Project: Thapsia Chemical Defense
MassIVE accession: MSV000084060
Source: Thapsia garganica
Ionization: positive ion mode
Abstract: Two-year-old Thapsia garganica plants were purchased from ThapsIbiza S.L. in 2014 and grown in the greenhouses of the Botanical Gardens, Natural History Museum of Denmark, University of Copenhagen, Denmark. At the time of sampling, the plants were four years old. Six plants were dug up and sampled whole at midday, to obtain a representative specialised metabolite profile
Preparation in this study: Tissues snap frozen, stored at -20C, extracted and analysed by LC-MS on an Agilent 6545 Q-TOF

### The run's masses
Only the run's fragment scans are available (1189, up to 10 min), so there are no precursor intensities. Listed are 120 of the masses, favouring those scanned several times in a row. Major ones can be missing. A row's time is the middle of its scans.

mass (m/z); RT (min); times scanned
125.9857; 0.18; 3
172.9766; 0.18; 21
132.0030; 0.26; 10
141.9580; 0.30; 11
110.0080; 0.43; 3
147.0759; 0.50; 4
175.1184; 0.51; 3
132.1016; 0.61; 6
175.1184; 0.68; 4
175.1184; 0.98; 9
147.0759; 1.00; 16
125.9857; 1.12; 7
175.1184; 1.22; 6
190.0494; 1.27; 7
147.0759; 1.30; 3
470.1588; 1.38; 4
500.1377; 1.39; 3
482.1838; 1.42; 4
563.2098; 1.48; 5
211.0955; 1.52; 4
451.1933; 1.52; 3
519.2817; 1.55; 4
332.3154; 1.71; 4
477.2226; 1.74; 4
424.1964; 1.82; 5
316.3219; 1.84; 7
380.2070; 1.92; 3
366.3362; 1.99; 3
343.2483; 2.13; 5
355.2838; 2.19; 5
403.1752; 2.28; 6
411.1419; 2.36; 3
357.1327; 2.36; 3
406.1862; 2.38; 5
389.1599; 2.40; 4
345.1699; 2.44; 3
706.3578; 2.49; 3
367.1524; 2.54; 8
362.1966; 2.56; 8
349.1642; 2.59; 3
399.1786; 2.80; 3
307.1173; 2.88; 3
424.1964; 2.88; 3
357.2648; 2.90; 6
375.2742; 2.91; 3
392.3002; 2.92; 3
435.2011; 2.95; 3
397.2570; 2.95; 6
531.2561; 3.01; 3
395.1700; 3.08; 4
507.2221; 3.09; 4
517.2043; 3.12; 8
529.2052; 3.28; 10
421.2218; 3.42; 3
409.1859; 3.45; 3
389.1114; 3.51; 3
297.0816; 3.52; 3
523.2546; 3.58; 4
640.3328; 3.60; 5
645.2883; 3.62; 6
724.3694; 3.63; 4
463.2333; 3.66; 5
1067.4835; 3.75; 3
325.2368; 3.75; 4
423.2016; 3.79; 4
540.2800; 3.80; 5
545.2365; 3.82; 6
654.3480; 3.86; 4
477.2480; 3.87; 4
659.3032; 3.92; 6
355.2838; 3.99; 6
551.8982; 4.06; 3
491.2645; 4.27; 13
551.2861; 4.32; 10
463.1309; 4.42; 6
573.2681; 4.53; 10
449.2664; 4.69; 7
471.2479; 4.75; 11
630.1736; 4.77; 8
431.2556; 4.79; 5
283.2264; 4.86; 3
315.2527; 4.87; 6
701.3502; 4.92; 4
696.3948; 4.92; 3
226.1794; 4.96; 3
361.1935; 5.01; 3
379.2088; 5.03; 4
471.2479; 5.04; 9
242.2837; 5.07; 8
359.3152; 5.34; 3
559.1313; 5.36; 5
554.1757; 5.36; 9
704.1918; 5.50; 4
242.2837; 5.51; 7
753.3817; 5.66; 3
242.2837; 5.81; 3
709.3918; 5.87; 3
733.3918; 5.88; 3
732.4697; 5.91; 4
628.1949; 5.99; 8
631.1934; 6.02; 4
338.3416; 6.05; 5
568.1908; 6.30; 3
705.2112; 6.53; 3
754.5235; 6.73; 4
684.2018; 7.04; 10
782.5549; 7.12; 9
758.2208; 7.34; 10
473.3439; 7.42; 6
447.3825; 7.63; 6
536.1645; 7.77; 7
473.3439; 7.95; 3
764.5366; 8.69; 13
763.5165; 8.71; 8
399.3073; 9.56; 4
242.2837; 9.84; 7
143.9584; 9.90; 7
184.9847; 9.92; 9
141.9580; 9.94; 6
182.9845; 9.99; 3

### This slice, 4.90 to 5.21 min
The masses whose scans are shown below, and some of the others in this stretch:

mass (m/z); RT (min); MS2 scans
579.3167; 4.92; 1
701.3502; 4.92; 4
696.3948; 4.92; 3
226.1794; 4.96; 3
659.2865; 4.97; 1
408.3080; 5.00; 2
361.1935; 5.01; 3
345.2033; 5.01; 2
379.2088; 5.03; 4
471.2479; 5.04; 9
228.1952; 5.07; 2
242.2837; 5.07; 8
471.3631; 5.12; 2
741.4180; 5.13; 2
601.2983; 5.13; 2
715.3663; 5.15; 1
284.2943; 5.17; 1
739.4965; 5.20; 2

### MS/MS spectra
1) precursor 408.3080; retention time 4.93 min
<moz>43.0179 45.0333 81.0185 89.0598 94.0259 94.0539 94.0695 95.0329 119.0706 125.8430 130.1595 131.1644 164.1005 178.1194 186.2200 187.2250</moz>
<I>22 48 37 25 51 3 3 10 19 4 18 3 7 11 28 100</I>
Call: Small ions: 119.0706 C5H11O3+, 89.0598 C4H9O2+, 45.0333 C2H5O+, 43.0179 C2H3O+.

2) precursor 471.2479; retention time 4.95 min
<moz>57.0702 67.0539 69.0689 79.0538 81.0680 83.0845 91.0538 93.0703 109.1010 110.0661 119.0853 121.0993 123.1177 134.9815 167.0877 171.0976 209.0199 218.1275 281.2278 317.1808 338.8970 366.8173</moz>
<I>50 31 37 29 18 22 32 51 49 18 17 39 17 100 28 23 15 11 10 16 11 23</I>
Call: Ion C22H41NaO7P+, likely [M+Na]+ of C22H41O7P; structure open. This scan alone may not settle the call. (p = 0.82).
Possible structures for C22H41O7P [M+Na]+ (probability): 0.37 CCCCCC=CCC=CCCCCCCCC(=O)OCC(O)COP(=O)(O)OC; 0.04 CCCCCC=CCC=CCCCCCCCC(=O)OC(CO)COP(=O)(O)OC (in silico); 0.59 other

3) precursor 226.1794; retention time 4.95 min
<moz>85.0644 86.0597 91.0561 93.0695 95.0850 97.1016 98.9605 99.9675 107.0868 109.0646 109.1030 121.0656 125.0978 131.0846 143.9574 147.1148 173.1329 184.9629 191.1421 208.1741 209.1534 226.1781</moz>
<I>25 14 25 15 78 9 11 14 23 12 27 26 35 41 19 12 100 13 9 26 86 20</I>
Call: Precursor loses NH3 to 209.1534. Assigned ions: 209.1534 C13H21O2+, 131.0846 C10H11+, 95.0850 C7H11+, 93.0695 C7H9+, 86.0597 C4H8NO+, 85.0644 C5H9O+. Ion formula probably C13H24NO2+.

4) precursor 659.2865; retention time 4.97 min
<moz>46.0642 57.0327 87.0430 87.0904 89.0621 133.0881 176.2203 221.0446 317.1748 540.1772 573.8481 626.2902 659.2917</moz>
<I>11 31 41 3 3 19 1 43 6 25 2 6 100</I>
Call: Small ions: 87.0904 C4H11N2+, 87.0430 C4H7O2+, 57.0327 C3H5O+, 46.0642 C2H8N+.

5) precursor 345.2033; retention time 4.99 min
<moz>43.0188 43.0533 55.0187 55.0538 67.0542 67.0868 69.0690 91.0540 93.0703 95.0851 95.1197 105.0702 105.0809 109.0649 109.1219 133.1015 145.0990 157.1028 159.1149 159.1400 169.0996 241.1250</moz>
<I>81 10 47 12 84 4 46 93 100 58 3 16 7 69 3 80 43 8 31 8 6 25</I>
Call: Ion formula probably C19H30NaO4+. This scan alone may not settle the call. (p = 0.79).
Possible structures for C19H30O4 [M+Na]+ (probability): 0.13 Rapanone, CCCCCCCCCCCCCC1=C(O)C(=O)C=C(O)C1=O; 0.87 other

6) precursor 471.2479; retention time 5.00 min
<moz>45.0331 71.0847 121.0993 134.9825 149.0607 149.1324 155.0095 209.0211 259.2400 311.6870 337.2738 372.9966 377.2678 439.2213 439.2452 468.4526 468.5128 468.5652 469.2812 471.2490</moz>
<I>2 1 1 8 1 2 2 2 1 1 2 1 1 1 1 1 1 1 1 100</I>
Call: Precursor loses CH4O to 439.2213. Composition C22H41NaO7P+; not identified further. This scan alone may not settle the call.

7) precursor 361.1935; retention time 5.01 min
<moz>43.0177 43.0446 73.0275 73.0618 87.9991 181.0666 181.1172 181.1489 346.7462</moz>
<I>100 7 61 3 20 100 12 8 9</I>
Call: Small ions: 73.0275 C3H5O2+, 43.0177 C2H3O+.

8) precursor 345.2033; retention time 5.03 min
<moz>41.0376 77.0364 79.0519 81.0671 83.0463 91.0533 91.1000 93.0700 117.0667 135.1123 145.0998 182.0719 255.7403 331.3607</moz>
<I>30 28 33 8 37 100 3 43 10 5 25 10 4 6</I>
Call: Ion formula probably C19H30NaO4+. This scan alone may not settle the call. (p = 0.80)

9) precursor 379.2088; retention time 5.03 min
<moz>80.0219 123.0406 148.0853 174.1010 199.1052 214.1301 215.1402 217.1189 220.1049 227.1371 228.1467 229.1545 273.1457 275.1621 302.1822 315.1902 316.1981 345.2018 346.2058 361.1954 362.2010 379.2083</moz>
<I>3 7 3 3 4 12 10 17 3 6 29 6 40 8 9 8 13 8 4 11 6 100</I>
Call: Assigned product ions: 361.1954 C19H30NaO5+, 315.1902 C18H28NaO3+, 273.1457 C15H22NaO3+, 217.1189 C12H18NaO2+, 215.1402 C13H20NaO+, 123.0406 C5H8NaO2+. Ion C19H32NaO6+, likely [M+Na]+ of C19H32O6; structure open. (p = 0.74)

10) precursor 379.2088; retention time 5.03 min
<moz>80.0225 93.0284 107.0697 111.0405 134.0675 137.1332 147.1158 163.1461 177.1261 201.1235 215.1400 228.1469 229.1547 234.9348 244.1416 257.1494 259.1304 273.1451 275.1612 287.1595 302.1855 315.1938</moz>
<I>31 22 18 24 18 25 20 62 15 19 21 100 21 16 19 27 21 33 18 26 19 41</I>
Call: Precursor loses CH2O2 + H2O to 315.1938. Ion C19H32NaO6+, likely [M+Na]+ of C19H32O6; structure open. This scan alone may not settle the call. (p = 0.72)

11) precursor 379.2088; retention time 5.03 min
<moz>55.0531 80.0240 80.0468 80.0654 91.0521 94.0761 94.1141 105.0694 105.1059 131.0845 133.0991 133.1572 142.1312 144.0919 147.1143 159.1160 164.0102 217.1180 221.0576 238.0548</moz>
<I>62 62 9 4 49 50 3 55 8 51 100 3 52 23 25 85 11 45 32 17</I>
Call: Ion C19H32NaO6+, likely [M+Na]+ of C19H32O6; structure open. This scan alone may not settle the call. (p = 0.72)

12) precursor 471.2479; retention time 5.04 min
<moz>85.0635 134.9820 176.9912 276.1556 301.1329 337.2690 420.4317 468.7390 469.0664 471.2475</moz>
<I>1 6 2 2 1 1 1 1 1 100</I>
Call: Ion C22H41NaO7P+, likely [M+Na]+ of C22H41O7P; structure open. This scan alone may not settle the call. (p = 0.88).
Possible structures for C22H41O7P [M+Na]+ (probability): 0.37 CCCCCC=CCC=CCCCCCCCC(=O)OCC(O)COP(=O)(O)OC; 0.04 CCCCCC=CCC=CCCCCCCCC(=O)OC(CO)COP(=O)(O)OC (in silico); 0.59 other

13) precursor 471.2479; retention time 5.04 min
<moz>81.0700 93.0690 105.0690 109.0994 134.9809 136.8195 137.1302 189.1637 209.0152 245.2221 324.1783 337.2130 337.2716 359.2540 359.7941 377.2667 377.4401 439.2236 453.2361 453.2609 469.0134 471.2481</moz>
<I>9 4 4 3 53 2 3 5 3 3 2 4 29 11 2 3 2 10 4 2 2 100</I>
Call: Assigned ions: 359.2540 C21H36NaO3+, 134.9809 CH5NaO4P+, 81.0700 C6H9+. [M+Na]+ of C22H41O7P; a weak lead is CCCCCC=CCC=CCCCCCCCC(=O)OCC(O)COP(=O)(O)OC or something close to it. (p = 0.52).
Possible structures for C22H41O7P [M+Na]+ (probability): 0.44 CCCCCC=CCC=CCCCCCCCC(=O)OCC(O)COP(=O)(O)OC; 0.06 CCCCCC=CCC=CCCCCCCCC(=O)OC(CO)COP(=O)(O)OC (in silico); 0.50 other

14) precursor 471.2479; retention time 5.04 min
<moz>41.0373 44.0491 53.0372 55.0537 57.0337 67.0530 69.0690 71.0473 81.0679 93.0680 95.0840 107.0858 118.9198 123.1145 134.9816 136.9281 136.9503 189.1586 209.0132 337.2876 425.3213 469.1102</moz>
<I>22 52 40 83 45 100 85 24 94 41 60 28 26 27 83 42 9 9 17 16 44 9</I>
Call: Ion C22H41NaO7P+, likely [M+Na]+ of C22H41O7P; structure open. (p = 0.89). Class: Glycerophospholipids. This scan alone may not settle the call.
Possible structures for C22H41O7P [M+Na]+ (probability): 0.37 CCCCCC=CCC=CCCCCCCCC(=O)OCC(O)COP(=O)(O)OC; 0.04 CCCCCC=CCC=CCCCCCCCC(=O)OC(CO)COP(=O)(O)OC (in silico); 0.59 other

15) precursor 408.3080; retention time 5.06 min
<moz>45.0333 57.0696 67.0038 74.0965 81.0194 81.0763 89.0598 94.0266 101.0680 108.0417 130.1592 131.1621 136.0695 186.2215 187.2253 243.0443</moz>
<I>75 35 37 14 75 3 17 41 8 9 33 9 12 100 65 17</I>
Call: Small ions: 130.1592 C8H20N+, 89.0598 C4H9O2+, 74.0965 C4H12N+, 57.0696 C4H9+, 45.0333 C2H5O+.

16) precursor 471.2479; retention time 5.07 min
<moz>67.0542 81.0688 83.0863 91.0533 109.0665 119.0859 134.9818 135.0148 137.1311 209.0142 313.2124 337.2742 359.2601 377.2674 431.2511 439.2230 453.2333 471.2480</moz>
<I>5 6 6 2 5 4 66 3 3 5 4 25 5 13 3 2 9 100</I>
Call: Assigned ions: 453.2333 C22H39NaO6P+, 337.2742 C21H37O3+, 134.9818 CH5NaO4P+, 119.0859 C9H11+, 81.0688 C6H9+, 67.0542 C5H7+. [M+Na]+ of C22H41O7P; a weak lead is CCCCCC=CCC=CCCCCCCCC(=O)OCC(O)COP(=O)(O)OC or something close to it. (p = 0.52). Class: Glycerophospholipids.
Possible structures for C22H41O7P [M+Na]+ (probability): 0.35 CCCCCC=CCC=CCCCCCCCC(=O)OCC(O)COP(=O)(O)OC; 0.06 CCCCCC=CCC=CCCCCCCCC(=O)OC(CO)COP(=O)(O)OC (in silico); 0.59 other

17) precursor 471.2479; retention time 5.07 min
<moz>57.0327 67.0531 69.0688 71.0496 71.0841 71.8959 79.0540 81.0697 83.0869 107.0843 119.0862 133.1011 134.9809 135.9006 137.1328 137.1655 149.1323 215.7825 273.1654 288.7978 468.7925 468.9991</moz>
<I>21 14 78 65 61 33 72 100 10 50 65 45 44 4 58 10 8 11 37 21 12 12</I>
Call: Fragments: 81.0697 C6H9+, 79.0540 C6H7+, 69.0688 C5H9+. Ion formula probably C26H35N2O6+. (p = 0.66)

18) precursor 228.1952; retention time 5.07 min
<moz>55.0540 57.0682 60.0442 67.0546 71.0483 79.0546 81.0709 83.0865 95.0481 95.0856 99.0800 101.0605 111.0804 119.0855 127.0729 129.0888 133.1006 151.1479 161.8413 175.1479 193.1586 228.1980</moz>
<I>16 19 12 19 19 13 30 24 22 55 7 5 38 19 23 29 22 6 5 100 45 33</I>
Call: Precursor loses H2O + NH3 to 193.1586. Peaks explained: 175.1479 C13H19+, 95.0856 C7H11+. Ion C13H26NO2+, likely [M+H]+ of C13H25NO2; structure open. (p = 0.70).
Possible structures for C13H25NO2 [M+H]+ (probability): 0.42 13-aminotridec-8-enoic acid, NCCCCC=CCCCCCCC(=O)O; 0.04 1-(heptan-2-ylamino)cyclopentane-1-carboxylic acid, CCCCCC(C)NC1(C(=O)O)CCCC1; 0.54 other

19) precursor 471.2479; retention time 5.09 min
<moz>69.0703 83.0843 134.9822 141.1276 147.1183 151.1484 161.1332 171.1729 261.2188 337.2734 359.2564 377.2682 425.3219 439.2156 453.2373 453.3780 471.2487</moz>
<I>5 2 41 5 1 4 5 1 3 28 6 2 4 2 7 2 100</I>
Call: Precursor loses H2O to 453.2373. [M+Na]+ of C22H41O7P; a weak lead is CCCCCC=CCC=CCCCCCCCC(=O)OCC(O)COP(=O)(O)OC or something close to it. (p = 0.52).
Possible structures for C22H41O7P [M+Na]+ (probability): 0.45 CCCCCC=CCC=CCCCCCCCC(=O)OCC(O)COP(=O)(O)OC; 0.06 CCCCCC=CCC=CCCCCCCCC(=O)OC(CO)COP(=O)(O)OC (in silico); 0.49 other

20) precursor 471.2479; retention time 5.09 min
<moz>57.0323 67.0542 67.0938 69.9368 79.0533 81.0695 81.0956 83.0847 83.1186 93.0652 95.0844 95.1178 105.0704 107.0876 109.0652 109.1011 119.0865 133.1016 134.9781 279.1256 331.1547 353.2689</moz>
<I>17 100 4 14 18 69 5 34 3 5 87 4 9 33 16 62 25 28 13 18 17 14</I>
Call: Ion C22H41NaO7P+, likely [M+Na]+ of C22H41O7P; structure open. (p = 0.90). Class: Glycerophospholipids. This scan alone may not settle the call.
Possible structures for C22H41O7P [M+Na]+ (probability): 0.37 CCCCCC=CCC=CCCCCCCCC(=O)OCC(O)COP(=O)(O)OC; 0.04 CCCCCC=CCC=CCCCCCCCC(=O)OC(CO)COP(=O)(O)OC (in silico); 0.59 other

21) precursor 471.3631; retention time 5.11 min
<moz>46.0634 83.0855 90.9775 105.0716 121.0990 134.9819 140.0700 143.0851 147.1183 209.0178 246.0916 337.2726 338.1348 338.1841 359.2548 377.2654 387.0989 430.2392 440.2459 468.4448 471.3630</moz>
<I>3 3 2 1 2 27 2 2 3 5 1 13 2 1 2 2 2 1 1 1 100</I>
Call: Small ions: 143.0851 C11H11+, 83.0855 C6H11+.

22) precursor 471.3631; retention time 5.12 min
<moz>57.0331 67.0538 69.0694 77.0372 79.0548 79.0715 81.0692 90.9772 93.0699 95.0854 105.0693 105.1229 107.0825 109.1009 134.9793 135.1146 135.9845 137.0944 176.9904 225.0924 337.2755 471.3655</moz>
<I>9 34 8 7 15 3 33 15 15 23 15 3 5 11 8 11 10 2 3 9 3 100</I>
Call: Small ions: 105.0693 C8H9+, 95.0854 C7H11+, 93.0699 C7H9+, 81.0692 C6H9+, 67.0538 C5H7+.

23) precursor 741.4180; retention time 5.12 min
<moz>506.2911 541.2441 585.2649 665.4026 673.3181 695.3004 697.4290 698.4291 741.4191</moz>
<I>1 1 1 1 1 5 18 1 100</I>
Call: Precursor loses CO2 to 697.4290. Ion formula probably C40H62NaO11+. This scan alone may not settle the call. (p = 0.74)

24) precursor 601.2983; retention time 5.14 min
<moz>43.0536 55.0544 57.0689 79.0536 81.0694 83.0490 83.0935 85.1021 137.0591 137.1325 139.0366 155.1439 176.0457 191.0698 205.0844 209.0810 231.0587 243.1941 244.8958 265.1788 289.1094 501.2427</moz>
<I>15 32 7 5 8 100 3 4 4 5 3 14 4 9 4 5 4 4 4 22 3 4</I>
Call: Peaks explained: 83.0490 C5H7O+, 55.0544 C4H7+. Ion C31H46NaO10+, likely [M+Na]+ of C31H46O10; structure open. (p = 0.90).
Possible structures for C31H46O10 [M+Na]+ (probability): 0.22 CC=C(C)C(=O)OC(c1cc(OC)c2c(c1)OCO2)C(C)OC(=O)C(C)(O)C(C)OC(=O)CCCCCCCCC (in silico); 0.78 other

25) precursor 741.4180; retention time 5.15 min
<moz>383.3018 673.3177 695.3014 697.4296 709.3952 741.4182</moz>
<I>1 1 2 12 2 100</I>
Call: Precursor loses CO2 to 697.4296. Ion formula probably C40H62NaO11+. This scan alone may not settle the call. (p = 0.76)

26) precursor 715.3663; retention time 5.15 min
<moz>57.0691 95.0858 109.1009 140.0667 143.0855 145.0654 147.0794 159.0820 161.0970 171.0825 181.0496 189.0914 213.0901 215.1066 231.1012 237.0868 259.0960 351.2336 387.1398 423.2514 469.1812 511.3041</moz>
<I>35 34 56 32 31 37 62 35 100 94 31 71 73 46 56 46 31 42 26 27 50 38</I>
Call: Ion formula probably C37H56NaO12+. This scan alone may not settle the call. (p = 0.79)

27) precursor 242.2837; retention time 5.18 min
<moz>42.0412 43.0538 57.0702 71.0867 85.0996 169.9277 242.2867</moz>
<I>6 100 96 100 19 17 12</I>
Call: Composition C16H36N+; not identified further. (p = 0.98) Class: Organonitrogen compounds. This scan alone may not settle the call.

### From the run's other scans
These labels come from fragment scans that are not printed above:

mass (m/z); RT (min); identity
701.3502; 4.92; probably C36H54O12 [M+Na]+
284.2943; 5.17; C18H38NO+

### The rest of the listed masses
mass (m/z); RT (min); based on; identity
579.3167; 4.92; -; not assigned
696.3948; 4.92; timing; probably [M+NH4]+ of the molecule that gives 701.3502 (C36H54O12)
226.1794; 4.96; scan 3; tentatively C13H24NO2+
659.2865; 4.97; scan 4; not assigned
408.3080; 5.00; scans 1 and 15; not assigned
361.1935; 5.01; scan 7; not assigned
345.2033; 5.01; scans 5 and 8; tentatively C19H30NaO4+
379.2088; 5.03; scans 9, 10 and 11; probably C19H32O6 [M+Na]+
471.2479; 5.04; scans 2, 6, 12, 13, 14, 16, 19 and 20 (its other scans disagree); tentatively CCCCCC=CCC=CCCCCCCCC(=O)OCC(O)COP(=O)(O)OC or an isomer, C22H41O7P [M+Na]+
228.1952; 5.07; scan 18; probably C13H25NO2 [M+H]+
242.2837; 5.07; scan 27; probably C16H36N+
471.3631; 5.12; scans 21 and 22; not assigned
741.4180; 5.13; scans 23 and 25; tentatively C40H62NaO11+
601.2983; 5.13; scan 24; probably C31H46O10 [M+Na]+
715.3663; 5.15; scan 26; tentatively C37H56NaO12+
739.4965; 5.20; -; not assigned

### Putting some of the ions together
- At 4.92 min, 2 masses probably come from one molecule, C36H54O12: 701.3502 [M+Na]+ and 696.3948 [M+NH4]+.